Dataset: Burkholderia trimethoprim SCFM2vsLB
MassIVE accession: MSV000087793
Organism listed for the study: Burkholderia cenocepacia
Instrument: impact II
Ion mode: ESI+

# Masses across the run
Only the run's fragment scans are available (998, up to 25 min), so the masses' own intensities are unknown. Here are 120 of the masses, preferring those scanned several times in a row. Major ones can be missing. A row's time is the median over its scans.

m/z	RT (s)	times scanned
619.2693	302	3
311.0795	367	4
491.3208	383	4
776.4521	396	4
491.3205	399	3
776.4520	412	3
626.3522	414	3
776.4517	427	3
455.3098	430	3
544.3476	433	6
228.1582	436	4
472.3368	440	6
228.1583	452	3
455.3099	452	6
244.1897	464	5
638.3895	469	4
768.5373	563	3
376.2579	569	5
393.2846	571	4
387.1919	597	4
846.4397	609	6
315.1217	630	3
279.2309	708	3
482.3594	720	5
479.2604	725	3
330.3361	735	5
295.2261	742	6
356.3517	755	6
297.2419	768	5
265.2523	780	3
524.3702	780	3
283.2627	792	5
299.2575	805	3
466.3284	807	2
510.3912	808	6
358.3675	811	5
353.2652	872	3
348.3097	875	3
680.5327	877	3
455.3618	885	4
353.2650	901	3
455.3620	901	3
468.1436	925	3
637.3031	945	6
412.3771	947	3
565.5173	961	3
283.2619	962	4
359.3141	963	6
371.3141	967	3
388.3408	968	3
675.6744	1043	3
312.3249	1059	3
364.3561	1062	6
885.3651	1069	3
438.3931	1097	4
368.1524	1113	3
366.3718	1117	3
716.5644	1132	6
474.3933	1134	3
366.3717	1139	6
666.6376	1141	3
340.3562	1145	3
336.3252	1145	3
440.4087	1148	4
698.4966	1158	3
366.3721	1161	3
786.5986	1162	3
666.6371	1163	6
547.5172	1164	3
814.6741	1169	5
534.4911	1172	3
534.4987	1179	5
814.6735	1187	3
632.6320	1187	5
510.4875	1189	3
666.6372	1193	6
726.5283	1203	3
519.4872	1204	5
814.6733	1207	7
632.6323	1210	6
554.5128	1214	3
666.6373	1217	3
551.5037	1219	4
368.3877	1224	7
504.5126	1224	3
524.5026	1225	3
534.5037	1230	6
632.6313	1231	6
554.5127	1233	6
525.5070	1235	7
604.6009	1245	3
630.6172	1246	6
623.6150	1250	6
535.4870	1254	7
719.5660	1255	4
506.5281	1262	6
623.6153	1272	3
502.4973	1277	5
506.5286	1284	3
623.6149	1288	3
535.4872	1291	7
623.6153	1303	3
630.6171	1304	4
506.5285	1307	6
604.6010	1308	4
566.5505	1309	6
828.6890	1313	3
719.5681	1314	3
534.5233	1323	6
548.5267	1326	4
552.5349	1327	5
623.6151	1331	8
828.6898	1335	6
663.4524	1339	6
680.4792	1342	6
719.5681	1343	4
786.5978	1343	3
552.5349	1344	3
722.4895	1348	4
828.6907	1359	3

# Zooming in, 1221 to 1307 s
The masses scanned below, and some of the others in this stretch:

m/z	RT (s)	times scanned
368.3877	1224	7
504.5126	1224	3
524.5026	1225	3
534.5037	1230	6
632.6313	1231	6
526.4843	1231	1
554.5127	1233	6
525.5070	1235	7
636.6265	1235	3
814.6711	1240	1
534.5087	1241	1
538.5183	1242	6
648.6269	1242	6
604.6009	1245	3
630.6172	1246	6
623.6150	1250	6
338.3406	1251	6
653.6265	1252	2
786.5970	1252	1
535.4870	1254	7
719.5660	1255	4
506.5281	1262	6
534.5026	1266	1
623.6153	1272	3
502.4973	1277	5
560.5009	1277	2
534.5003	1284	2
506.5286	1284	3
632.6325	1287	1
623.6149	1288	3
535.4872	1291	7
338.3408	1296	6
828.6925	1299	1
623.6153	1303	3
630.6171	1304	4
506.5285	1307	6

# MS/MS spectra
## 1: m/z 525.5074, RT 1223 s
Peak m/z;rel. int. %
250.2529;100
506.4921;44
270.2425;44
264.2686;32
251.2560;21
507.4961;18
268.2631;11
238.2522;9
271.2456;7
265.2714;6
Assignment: Likely the lipid Cer 33:1;O2 (C33H65NO3, [M+H]+). What was isolated is the M+1 isotope of that ion.

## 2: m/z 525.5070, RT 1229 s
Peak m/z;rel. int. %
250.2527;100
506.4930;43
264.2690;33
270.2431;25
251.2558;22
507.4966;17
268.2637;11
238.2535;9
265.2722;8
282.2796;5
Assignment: Likely the lipid Cer 33:1;O2 (C33H65NO3, [M+H]+). What was isolated is the M+1 isotope of that ion.

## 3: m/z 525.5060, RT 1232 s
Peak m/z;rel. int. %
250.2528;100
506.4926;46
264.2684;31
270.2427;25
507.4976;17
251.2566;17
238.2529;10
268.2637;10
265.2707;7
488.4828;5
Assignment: Ranked ion formulas (unconfirmed): C31H65N4O2+ 0.56. The first would be C31H64N4O2 as [M+H]+.

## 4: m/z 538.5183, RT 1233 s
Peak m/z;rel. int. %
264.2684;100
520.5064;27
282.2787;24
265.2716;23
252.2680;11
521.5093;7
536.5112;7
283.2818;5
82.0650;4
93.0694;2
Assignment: The fragments point to ceramide: Cer 18:1;O2/16:0, C34H67NO3, [M+H]+.

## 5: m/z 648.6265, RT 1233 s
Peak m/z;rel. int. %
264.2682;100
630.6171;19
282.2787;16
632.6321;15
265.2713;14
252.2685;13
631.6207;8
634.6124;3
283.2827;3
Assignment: ceramide; Cer 18:1;O2/24:1; C42H81NO3; [M+H]+. Double-bond positions are not determined.

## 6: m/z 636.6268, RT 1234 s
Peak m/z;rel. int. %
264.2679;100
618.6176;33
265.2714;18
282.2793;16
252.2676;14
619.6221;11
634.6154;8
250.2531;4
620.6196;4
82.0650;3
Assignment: ceramide; Cer 18:1;O2/23:0; C41H81NO3; [M+H]+.

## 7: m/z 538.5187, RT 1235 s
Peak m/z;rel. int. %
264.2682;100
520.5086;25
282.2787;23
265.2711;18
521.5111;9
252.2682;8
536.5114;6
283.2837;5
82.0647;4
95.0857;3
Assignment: ceramide; Cer 18:1;O2/16:0; C34H67NO3; [M+H]+.

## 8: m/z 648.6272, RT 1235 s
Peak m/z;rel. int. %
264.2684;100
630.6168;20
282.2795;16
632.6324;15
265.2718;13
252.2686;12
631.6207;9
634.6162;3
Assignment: Lipid: Cer 18:1;O2/24:1 (C42H81NO3, [M+H]+).

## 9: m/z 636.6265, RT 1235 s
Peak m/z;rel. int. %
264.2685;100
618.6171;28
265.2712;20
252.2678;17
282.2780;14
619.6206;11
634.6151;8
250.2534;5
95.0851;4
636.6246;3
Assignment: The fragments point to ceramide: Cer 18:1;O2/23:0, C41H81NO3, [M+H]+.

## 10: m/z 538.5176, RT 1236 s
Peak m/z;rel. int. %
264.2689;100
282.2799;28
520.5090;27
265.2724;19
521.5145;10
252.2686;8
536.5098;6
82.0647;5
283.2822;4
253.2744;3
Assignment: [M+H]+ of Cer 18:1;O2/16:0, C34H67NO3 (rule-based lipid annotation). Double-bond positions are not determined.

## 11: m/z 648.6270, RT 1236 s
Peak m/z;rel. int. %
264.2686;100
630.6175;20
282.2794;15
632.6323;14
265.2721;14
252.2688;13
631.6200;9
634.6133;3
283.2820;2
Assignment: The fragments point to ceramide: Cer 18:1;O2/24:1, C42H81NO3, [M+H]+. Double-bond positions are not determined.

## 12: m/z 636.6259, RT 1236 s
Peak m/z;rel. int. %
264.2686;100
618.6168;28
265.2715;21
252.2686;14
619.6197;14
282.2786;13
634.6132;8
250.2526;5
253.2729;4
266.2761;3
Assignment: Fragments are those of a ceramide. Mass fits Cer 18:1;O2/23:0, C41H81NO3, as [M+H]+.

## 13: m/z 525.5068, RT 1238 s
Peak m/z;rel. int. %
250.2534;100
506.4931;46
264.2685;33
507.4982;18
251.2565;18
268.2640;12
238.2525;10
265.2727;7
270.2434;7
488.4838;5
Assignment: Ranked ion formulas (unconfirmed): C31H65N4O2+ 0.68. The first would be C31H64N4O2 as [M+H]+.

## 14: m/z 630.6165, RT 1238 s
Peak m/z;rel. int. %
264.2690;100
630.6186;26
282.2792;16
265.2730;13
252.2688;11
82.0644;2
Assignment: Composition C42H80NO2+; not identified further. Likely class: Sphingolipids.

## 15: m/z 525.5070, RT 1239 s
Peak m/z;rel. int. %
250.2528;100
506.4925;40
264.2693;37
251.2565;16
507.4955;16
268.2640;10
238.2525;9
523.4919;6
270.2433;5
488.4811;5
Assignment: Ranked ion formulas (unconfirmed): C31H65N4O2+ 0.56. The first would be C31H64N4O2 as [M+H]+.

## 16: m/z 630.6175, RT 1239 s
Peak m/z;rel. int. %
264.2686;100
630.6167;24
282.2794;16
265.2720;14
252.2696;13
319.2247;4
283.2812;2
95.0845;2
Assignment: Composition C42H80NO2+; not identified further. Likely class: Sphingolipids.

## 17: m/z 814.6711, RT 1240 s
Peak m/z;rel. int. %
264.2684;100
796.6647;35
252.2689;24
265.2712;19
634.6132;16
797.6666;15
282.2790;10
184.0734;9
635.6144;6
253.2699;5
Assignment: [M+H]+ of HexCer 41:1;O3, C47H91NO9.

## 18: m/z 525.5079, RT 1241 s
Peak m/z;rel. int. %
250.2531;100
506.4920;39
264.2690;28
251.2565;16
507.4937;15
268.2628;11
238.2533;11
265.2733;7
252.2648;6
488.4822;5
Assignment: Ranked ion formulas (unconfirmed): C31H65N4O2+ 0.83. The first would be C31H64N4O2 as [M+H]+.

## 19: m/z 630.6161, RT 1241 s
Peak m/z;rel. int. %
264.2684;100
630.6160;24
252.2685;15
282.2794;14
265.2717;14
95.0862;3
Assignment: ceramide; Cer 18:1;O2/24:1; C42H81NO3; [M+H-H2O]+.

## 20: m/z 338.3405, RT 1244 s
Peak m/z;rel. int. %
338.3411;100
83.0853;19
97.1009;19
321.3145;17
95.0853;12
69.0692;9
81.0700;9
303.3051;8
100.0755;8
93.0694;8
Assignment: C22H44NO+; most likely C22H43NO as [M+H]+. No structure assigned. Likely class: Fatty Acyls.

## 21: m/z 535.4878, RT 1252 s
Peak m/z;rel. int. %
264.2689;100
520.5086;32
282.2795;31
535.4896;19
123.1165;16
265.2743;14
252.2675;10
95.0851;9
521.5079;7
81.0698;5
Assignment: Low-mass fragments fit 123.1165 C9H15+, 95.0851 C7H11+.

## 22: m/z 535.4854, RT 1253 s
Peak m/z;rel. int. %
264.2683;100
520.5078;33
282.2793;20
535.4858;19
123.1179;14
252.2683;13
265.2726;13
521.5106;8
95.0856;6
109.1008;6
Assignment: Low-mass fragments fit 109.1008 C8H13+, 95.0856 C7H11+.

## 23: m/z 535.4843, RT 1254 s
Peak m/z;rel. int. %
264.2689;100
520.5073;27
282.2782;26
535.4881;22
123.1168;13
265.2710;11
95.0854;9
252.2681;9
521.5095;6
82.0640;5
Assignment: Ranked ion formulas (unconfirmed): C33H63N2O3+ 0.11. Low-mass fragments fit 123.1168 C9H15+, 95.0854 C7H11+.

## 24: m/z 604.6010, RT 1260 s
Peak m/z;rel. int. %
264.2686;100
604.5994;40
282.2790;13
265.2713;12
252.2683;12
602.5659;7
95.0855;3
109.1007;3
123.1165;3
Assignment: Composition C40H78NO2+; not identified further. Likely class: Sphingolipids.

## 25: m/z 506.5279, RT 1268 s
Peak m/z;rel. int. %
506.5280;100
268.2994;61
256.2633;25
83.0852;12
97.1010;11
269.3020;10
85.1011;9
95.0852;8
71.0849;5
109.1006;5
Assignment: Tentatively N-[(Z)-octadec-9-enyl]hexadecanamide, CCCCCCCCC=CCCCCCCCCNC(=O)CCCCCCCCCCCCCCC or a related isomer (C34H67NO, [M+H]+). Likely class: Fatty Acyls.

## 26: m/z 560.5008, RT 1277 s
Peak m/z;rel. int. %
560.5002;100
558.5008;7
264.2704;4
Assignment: Composition C34H67NNaO3+; not identified further. Another ion of the same compound would help confirm this.

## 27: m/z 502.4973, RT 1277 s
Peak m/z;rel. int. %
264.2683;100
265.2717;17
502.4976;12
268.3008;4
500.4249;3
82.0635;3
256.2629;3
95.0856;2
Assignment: Likely the lipid Cer 34:1;O2 (C34H67NO3, [M+H-2H2O]+).

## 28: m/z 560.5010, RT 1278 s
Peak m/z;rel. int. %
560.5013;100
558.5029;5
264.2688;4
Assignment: Composition C34H67NNaO3+; not identified further. Another ion of the same compound would help confirm this.

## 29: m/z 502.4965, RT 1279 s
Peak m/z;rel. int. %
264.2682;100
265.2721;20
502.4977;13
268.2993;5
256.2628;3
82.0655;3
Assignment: Likely the lipid Cer 34:1;O2 (C34H67NO3, [M+H-2H2O]+).

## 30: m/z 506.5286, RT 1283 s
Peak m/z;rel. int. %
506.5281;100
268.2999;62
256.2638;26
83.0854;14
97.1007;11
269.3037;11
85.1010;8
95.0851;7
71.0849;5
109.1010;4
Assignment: Tentatively N-[(Z)-octadec-9-enyl]hexadecanamide, CCCCCCCCC=CCCCCCCCCNC(=O)CCCCCCCCCCCCCCC or a related isomer (C34H67NO, [M+H]+). Likely class: Fatty Acyls.

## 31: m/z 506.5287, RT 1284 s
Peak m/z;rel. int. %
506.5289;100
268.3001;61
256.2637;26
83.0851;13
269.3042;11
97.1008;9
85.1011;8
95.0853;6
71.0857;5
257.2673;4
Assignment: Tentatively N-[(Z)-octadec-9-enyl]hexadecanamide, CCCCCCCCC=CCCCCCCCCNC(=O)CCCCCCCCCCCCCCC or a related isomer (C34H67NO, [M+H]+). Likely class: Fatty Acyls.

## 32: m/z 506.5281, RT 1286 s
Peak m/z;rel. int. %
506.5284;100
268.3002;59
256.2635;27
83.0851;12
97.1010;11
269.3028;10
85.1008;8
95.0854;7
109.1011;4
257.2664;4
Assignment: Tentatively N-[(Z)-octadec-9-enyl]hexadecanamide, CCCCCCCCC=CCCCCCCCCNC(=O)CCCCCCCCCCCCCCC or a related isomer (C34H67NO, [M+H]+). Likely class: Fatty Acyls.

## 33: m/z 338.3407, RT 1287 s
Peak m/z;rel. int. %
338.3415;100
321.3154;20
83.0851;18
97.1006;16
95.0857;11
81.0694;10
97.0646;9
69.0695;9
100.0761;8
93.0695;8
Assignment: C22H44NO+; most likely C22H43NO as [M+H]+. No structure assigned. Likely class: Fatty Acyls.

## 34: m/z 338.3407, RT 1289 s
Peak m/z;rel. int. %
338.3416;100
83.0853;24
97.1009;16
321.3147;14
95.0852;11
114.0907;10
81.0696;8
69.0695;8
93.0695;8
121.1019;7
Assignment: C22H44NO+; most likely C22H43NO as [M+H]+. No structure assigned. Likely class: Fatty Acyls.

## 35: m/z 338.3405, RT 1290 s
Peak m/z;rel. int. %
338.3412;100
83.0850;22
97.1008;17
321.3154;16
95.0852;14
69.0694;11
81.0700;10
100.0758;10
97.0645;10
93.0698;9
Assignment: C22H44NO+; most likely C22H43NO as [M+H]+. No structure assigned. Likely class: Fatty Acyls.

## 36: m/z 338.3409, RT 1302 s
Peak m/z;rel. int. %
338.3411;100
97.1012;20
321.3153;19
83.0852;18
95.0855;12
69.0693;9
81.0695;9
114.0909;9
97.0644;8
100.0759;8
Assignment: C22H44NO+; most likely C22H43NO as [M+H]+. No structure assigned. Likely class: Fatty Acyls.

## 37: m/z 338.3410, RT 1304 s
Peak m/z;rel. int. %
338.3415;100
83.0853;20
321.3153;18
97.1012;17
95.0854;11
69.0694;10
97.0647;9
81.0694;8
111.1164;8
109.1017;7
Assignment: C22H44NO+; most likely C22H43NO as [M+H]+. No structure assigned. Likely class: Fatty Acyls.

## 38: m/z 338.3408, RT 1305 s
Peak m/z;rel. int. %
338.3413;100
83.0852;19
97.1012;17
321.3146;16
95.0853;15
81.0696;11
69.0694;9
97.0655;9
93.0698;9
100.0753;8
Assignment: C22H44NO+; most likely C22H43NO as [M+H]+. No structure assigned. Likely class: Fatty Acyls.

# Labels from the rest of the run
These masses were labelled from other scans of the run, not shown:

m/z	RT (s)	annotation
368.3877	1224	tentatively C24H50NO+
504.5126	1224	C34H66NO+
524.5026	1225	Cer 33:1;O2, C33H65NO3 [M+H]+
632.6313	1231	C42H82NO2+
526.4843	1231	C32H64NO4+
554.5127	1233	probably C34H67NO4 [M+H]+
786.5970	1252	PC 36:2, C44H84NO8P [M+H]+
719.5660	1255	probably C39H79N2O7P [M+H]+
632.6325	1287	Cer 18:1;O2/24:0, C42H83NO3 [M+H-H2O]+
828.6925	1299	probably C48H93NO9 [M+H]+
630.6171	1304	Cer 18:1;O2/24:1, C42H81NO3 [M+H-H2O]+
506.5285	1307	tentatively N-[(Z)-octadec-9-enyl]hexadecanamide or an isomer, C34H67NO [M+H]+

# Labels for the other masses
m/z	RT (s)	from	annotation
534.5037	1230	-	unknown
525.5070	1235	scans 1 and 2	perhaps an isotope peak of C33H66NO3+
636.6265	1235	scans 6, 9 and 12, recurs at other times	Cer 18:1;O2/23:0, C41H81NO3 [M+H]+ (perhaps background, or a peak's tail)
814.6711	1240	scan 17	HexCer 41:1;O3, C47H91NO9 [M+H]+
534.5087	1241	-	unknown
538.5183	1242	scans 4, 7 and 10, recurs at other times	Cer 18:1;O2/16:0, C34H67NO3 [M+H]+ (perhaps background, or a peak's tail)
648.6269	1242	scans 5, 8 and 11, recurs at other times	Cer 18:1;O2/24:1, C42H81NO3 [M+H]+ (perhaps background, or a peak's tail)
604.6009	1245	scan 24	C40H78NO2+
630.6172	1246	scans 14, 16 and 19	Cer 18:1;O2/24:1, C42H81NO3 [M+H-H2O]+
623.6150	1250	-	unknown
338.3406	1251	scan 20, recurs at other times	probably C22H43NO [M+H]+ (perhaps background, or a peak's tail)
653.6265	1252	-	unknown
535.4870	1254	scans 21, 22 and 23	unknown
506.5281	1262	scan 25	tentatively N-[(Z)-octadec-9-enyl]hexadecanamide or an isomer, C34H67NO [M+H]+
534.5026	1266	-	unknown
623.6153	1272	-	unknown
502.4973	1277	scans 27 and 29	likely Cer 34:1;O2, C34H67NO3 [M+H-2H2O]+
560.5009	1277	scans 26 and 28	probably C34H67NNaO3+
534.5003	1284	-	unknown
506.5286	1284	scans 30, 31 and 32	tentatively N-[(Z)-octadec-9-enyl]hexadecanamide or an isomer, C34H67NO [M+H]+
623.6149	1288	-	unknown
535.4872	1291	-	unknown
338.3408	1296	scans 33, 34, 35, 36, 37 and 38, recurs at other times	probably C22H43NO [M+H]+ (perhaps background, or a peak's tail)
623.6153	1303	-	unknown